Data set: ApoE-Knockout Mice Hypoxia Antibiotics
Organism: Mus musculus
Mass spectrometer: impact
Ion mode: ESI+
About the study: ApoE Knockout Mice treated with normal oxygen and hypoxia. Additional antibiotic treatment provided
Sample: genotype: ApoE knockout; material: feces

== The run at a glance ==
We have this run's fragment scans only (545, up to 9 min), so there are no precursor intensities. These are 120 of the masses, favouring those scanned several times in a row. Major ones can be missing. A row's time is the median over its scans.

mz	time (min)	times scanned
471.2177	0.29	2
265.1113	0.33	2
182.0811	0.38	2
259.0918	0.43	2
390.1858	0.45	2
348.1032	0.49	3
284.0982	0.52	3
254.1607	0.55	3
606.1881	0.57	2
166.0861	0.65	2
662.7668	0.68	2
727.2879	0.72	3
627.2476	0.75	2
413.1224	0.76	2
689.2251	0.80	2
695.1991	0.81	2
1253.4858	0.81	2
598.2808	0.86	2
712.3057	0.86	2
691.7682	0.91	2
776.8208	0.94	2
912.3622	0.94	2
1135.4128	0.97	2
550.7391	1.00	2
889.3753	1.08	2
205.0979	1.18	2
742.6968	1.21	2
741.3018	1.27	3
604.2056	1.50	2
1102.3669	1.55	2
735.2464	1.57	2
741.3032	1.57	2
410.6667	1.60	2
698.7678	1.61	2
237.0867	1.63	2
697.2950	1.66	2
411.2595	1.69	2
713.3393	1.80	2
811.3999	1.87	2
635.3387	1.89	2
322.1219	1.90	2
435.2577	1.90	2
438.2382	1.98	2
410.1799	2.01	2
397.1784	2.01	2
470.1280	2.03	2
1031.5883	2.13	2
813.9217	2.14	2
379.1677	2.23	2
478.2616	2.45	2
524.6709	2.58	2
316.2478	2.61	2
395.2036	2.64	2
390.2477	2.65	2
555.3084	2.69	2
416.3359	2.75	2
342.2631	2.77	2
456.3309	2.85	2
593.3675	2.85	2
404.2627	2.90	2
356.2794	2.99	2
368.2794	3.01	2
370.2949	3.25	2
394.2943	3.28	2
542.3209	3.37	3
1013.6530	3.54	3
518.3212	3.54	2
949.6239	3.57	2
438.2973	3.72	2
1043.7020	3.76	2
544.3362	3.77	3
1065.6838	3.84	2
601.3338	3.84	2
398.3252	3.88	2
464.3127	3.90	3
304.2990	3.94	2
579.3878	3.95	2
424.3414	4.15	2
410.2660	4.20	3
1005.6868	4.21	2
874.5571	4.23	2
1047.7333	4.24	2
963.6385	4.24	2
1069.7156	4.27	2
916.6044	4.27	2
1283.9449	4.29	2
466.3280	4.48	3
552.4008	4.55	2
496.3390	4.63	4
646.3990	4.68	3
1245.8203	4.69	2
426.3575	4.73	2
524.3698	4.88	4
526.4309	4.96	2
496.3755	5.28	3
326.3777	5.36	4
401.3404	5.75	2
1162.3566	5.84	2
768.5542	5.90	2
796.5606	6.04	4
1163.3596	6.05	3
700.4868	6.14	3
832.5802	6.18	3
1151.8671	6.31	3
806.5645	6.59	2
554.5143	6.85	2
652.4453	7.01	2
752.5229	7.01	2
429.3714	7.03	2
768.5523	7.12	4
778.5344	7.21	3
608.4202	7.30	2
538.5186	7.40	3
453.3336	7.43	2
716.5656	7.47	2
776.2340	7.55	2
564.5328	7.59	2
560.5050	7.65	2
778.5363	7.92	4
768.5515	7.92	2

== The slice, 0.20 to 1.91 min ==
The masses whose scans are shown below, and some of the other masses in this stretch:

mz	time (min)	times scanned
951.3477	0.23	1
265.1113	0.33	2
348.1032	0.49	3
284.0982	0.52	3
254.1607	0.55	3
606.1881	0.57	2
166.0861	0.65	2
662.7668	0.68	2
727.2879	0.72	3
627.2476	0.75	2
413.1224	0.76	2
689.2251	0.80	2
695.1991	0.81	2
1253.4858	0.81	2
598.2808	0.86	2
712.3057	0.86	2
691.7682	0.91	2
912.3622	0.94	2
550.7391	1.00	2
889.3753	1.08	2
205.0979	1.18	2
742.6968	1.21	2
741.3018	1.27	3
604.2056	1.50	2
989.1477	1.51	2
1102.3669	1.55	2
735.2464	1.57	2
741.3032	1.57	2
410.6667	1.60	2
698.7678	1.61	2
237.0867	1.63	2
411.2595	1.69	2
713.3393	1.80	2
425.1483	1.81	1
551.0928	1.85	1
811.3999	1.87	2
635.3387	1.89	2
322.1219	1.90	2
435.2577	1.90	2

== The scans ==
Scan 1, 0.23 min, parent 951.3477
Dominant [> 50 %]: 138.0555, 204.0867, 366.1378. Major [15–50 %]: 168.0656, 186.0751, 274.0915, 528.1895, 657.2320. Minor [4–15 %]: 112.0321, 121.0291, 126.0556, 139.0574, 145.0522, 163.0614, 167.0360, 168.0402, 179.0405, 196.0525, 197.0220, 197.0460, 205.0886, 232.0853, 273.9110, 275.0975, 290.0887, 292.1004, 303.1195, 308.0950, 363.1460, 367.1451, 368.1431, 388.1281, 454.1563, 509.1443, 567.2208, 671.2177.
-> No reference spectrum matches. No confident formula. By mass alone: 168.0656 C8H10NO3+, 138.0555 C7H8NO2+.

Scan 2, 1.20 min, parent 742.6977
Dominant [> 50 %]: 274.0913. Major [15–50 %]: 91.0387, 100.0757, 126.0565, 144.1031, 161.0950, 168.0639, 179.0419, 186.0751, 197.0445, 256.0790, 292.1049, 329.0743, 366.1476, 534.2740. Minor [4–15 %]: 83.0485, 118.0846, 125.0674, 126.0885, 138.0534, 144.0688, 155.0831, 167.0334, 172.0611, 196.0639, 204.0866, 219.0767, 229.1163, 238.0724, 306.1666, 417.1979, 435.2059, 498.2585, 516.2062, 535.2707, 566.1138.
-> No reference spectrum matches. No confident formula. By mass alone: 100.0757 C5H10NO+, 91.0387 C3H7O3+.

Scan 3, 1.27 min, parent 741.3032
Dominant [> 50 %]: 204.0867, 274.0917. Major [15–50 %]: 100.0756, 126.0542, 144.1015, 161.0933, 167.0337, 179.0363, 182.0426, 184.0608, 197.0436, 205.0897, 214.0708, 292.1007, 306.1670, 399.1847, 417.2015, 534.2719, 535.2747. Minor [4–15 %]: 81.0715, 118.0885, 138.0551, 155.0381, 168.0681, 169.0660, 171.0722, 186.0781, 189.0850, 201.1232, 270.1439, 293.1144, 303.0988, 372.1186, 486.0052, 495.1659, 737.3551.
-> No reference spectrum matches. No confident formula. By mass alone: 138.0551 C7H8NO2+, 100.0756 C5H10NO+.

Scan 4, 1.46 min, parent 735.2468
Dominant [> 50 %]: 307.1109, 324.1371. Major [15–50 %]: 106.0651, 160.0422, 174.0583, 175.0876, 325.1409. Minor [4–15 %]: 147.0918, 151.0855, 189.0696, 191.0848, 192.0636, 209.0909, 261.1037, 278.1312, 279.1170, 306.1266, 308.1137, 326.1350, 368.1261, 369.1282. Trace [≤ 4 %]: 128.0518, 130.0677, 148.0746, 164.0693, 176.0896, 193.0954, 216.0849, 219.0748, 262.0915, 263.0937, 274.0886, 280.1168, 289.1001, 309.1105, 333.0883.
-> Tentative composition C32H43N6O10S2+.
Assigned peaks: m/z 278.1312 C14H20N3OS+ | m/z 261.1037 C5H17N4O8+ | m/z 209.0909 C10H13N2O3+ | m/z 174.0583 C7H12NO2S+ | m/z 160.0422 C6H10NO2S+ | m/z 151.0855 C8H11N2O+ | m/z 147.0918 C9H11N2+ | m/z 106.0651 C7H8N+

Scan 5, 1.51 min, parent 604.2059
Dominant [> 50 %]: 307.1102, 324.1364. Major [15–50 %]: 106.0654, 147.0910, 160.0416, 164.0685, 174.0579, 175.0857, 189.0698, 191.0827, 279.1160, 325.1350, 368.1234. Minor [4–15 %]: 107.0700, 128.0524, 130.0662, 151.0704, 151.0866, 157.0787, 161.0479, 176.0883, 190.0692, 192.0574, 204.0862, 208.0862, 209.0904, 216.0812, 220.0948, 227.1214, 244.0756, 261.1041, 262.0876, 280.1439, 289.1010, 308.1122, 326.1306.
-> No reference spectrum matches. No confident formula. By mass alone: 151.0866 C8H11N2O+, 147.0910 C9H11N2+, 106.0654 C7H8N+.

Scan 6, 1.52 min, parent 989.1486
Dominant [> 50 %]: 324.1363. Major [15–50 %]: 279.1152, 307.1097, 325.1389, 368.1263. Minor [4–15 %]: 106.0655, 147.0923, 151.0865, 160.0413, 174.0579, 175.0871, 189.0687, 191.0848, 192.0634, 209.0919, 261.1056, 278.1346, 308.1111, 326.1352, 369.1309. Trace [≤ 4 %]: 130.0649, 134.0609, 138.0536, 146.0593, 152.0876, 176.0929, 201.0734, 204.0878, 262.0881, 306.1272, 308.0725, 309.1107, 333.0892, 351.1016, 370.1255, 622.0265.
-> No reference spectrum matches. No confident formula. By mass alone: 151.0865 C8H11N2O+, 106.0655 C7H8N+.

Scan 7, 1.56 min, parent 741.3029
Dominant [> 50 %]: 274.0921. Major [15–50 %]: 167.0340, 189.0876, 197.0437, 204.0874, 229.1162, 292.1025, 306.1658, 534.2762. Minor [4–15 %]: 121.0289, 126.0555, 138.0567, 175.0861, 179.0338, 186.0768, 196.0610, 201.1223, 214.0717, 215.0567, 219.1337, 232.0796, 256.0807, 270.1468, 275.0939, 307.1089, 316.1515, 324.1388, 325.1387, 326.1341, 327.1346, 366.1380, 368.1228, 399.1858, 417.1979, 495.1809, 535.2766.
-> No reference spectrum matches. No confident formula. By mass alone: 126.0555 C6H8NO2+.

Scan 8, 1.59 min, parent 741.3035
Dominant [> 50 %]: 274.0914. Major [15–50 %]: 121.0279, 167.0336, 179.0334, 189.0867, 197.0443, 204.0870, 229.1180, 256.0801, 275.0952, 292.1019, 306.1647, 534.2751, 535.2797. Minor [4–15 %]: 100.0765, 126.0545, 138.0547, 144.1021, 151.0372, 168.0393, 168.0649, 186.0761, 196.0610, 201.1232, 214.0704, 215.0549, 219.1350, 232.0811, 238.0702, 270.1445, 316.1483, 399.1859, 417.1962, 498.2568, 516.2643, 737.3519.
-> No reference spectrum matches. Ranked ion formulas (unconfirmed): C29H49N4O18+, score 0.53. The first would be C29H48N4O18 as [M+H]+. Under C29H49N4O18+: fragment formulas: 534.2751 C21H44NO14+, 516.2643 C21H42NO13+, 316.1483 C13H22N3O6+, 306.1647 C12H24N3O6+, 292.1019 C11H18NO8+, 274.0914 C11H16NO7+, 270.1445 C12H20N3O4+, 256.0801 C11H14NO6+, 238.0702 C11H12NO5+, 232.0811 C9H14NO6+, 229.1180 C10H17N2O4+, 214.0704 C9H12NO5+, 204.0870 C8H14NO5+, 201.1232 C9H17N2O3+, 197.0443 C9H9O5+, 196.0610 C9H10NO4+, 189.0867 C7H13N2O4+, 186.0761 C8H12NO4+, 179.0334 C9H7O4+, 168.0649 C8H10NO3+, 167.0336 C8H7O4+, 144.1021 C7H14NO2+, 138.0547 C7H8NO2+, 126.0545 C6H8NO2+, 121.0279 C7H5O2+.

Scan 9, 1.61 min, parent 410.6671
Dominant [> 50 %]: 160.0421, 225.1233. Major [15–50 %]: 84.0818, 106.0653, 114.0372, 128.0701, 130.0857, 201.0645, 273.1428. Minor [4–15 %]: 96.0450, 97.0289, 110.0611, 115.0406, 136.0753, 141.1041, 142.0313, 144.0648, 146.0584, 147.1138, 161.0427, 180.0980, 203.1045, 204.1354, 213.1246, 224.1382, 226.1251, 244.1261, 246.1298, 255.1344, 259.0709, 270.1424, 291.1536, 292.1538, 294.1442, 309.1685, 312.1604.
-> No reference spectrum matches. No confident formula. By mass alone: 144.0648 C6H10NO3+, 106.0653 C7H8N+, 97.0289 C5H5O2+, 96.0450 C5H6NO+.

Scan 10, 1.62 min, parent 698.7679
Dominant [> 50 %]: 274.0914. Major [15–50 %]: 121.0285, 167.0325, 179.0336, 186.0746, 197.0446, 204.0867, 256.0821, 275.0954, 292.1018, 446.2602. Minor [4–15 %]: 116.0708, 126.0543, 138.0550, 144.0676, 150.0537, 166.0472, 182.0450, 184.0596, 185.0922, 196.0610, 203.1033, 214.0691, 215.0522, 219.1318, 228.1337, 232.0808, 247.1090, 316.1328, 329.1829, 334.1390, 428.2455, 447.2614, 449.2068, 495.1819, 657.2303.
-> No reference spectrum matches. No confident formula. By mass alone: 138.0550 C7H8NO2+, 116.0708 C5H10NO2+.

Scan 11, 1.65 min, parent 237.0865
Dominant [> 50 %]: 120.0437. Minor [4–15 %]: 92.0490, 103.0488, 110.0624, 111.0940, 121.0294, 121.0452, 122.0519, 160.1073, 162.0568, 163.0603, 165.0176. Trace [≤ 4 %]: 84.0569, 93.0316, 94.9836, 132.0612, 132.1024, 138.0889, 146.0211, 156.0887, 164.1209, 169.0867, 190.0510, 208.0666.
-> Tentatively 2-[(4-acetamidobenzoyl)amino]acetic acid, CC(=O)Nc1ccc(C(=O)NCC(=O)O)cc1 (C11H12N2O4, [M+H]+). Class: Benzene and substituted derivatives. A better scan would help confirm this.
Assigned peaks: m/z 165.0176 C8H5O4+ (loss of C3H8N2) | m/z 120.0437 C7H6NO+ | m/z 92.0490 C6H6N+
Ranked candidates for C11H12N2O4 [M+H]+: 2-[(4-acetamidobenzoyl)amino]acetic acid, CC(=O)Nc1ccc(C(=O)NCC(=O)O)cc1 68% | none of these 32%

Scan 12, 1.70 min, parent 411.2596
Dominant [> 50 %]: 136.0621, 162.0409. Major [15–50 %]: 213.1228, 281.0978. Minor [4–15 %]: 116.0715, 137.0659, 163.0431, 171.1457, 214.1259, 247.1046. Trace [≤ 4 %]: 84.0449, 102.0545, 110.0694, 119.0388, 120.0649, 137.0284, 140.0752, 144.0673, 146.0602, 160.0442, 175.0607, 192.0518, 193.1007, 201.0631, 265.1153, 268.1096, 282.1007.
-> Tentatively CC(C)C(N)C(=O)NC(C(=O)N1CCCC1C(=O)N1CCCC1C(=O)O)C(C)C or a related isomer (C20H34N4O5, [M+H]+). Class: Polypeptides.
Assigned peaks: m/z 247.1046 C8H15N4O5+ | m/z 213.1228 C10H17N2O3+ | m/z 136.0621 C7H8N2O+•

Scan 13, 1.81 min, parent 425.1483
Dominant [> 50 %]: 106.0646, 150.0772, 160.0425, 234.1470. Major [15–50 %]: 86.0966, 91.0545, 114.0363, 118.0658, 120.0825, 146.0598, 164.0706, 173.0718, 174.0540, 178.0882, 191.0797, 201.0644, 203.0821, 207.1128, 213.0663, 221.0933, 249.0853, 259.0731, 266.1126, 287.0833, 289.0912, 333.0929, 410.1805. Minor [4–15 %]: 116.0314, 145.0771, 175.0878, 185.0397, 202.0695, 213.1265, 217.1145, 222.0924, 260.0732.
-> Ion C18H25N4O6S+, likely [M+H]+ of C18H24N4O6S; structure open.
Assigned peaks: m/z 289.0912 C13H13N4O4+ | m/z 287.0833 C15H15N2O2S+ | m/z 266.1126 C12H16N3O4+ | m/z 260.0732 C14H14NO2S+ | m/z 259.0731 C10H15N2O4S+ | m/z 249.0853 C12H13N2O4+ | m/z 221.0933 C14H11N3+• | m/z 213.1265 C15H17O+ | m/z 207.1128 C11H15N2O2+ | m/z 203.0821 C11H11N2O2+ | m/z 174.0540 C10H8NO2+ | m/z 164.0706 C9H10NO2+ | m/z 160.0425 C6H10NO2S+ | m/z 146.0598 C9H8NO+ | m/z 118.0658 C8H8N+ | m/z 114.0363 C5H8NS+ | m/z 106.0646 C7H8N+ | m/z 91.0545 C7H7+ | m/z 86.0966 C5H12N+
Ranked candidates for C18H24N4O6S [M+H]+: CC1(C)SC(C(NC(=O)C(N)c2ccccc2)C(=O)NCC(=O)O)NC1C(=O)O (in silico) 20% | none of these 80%

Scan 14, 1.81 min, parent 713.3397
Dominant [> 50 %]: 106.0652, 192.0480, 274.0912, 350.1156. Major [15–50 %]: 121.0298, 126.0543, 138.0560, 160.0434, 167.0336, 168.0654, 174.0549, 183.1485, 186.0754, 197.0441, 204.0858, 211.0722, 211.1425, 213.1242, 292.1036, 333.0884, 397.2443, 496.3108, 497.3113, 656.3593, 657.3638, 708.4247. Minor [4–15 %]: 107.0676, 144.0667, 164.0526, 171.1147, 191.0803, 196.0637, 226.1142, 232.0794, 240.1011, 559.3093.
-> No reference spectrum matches. No confident formula. By mass alone: 168.0654 C8H10NO3+, 106.0652 C7H8N+.

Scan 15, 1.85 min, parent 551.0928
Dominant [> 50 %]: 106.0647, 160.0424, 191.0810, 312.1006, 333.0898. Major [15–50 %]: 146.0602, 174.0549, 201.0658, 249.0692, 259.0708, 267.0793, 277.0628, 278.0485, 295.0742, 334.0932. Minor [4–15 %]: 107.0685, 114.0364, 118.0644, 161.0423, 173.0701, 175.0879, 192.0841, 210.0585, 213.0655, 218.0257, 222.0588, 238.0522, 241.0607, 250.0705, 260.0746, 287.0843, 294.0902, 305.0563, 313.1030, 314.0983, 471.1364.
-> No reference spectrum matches. No confident formula. By mass alone: 118.0644 C8H8N+, 106.0647 C7H8N+.

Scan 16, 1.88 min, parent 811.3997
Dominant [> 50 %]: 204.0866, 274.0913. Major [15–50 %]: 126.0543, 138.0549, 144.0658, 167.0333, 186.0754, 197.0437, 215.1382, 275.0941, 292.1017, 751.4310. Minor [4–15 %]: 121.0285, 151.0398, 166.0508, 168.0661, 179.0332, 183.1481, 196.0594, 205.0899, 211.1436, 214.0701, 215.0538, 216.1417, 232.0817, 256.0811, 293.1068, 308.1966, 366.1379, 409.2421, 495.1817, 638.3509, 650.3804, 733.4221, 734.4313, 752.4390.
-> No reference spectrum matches. No confident formula. By mass alone: 168.0661 C8H10NO3+, 144.0658 C6H10NO3+, 138.0549 C7H8NO2+.

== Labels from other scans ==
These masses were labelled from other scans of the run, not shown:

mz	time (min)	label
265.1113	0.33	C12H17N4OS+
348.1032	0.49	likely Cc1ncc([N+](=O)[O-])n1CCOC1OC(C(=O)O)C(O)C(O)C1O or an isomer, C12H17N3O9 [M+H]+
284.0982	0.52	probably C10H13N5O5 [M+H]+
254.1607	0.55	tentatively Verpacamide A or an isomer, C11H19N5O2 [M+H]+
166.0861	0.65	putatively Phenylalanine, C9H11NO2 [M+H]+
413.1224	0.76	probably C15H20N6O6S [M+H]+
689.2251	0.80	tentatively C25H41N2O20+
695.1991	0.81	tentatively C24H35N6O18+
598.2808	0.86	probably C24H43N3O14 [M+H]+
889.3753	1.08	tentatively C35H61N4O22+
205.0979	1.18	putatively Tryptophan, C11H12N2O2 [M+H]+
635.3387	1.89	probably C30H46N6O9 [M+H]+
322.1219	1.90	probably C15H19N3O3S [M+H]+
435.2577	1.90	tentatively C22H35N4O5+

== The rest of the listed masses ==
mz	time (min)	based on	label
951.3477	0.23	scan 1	not assigned
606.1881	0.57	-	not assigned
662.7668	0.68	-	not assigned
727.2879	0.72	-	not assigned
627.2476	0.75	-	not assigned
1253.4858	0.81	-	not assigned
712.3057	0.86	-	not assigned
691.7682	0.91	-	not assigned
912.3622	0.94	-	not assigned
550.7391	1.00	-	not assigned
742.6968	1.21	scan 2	not assigned
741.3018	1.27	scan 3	not assigned
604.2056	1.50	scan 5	not assigned
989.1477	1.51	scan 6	not assigned
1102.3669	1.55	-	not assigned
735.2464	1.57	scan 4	tentatively C32H43N6O10S2+
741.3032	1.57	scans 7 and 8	not assigned
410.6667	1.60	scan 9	not assigned
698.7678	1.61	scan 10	not assigned
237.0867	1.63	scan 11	tentatively 2-[(4-acetamidobenzoyl)amino]acetic acid, C11H12N2O4 [M+H]+
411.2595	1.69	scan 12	tentatively CC(C)C(N)C(=O)NC(C(=O)N1CCCC1C(=O)N1CCCC1C(=O)O)C(C)C or an isomer, C20H34N4O5 [M+H]+
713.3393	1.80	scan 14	not assigned
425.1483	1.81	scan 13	probably C18H24N4O6S [M+H]+
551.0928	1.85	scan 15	not assigned
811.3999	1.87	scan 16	not assigned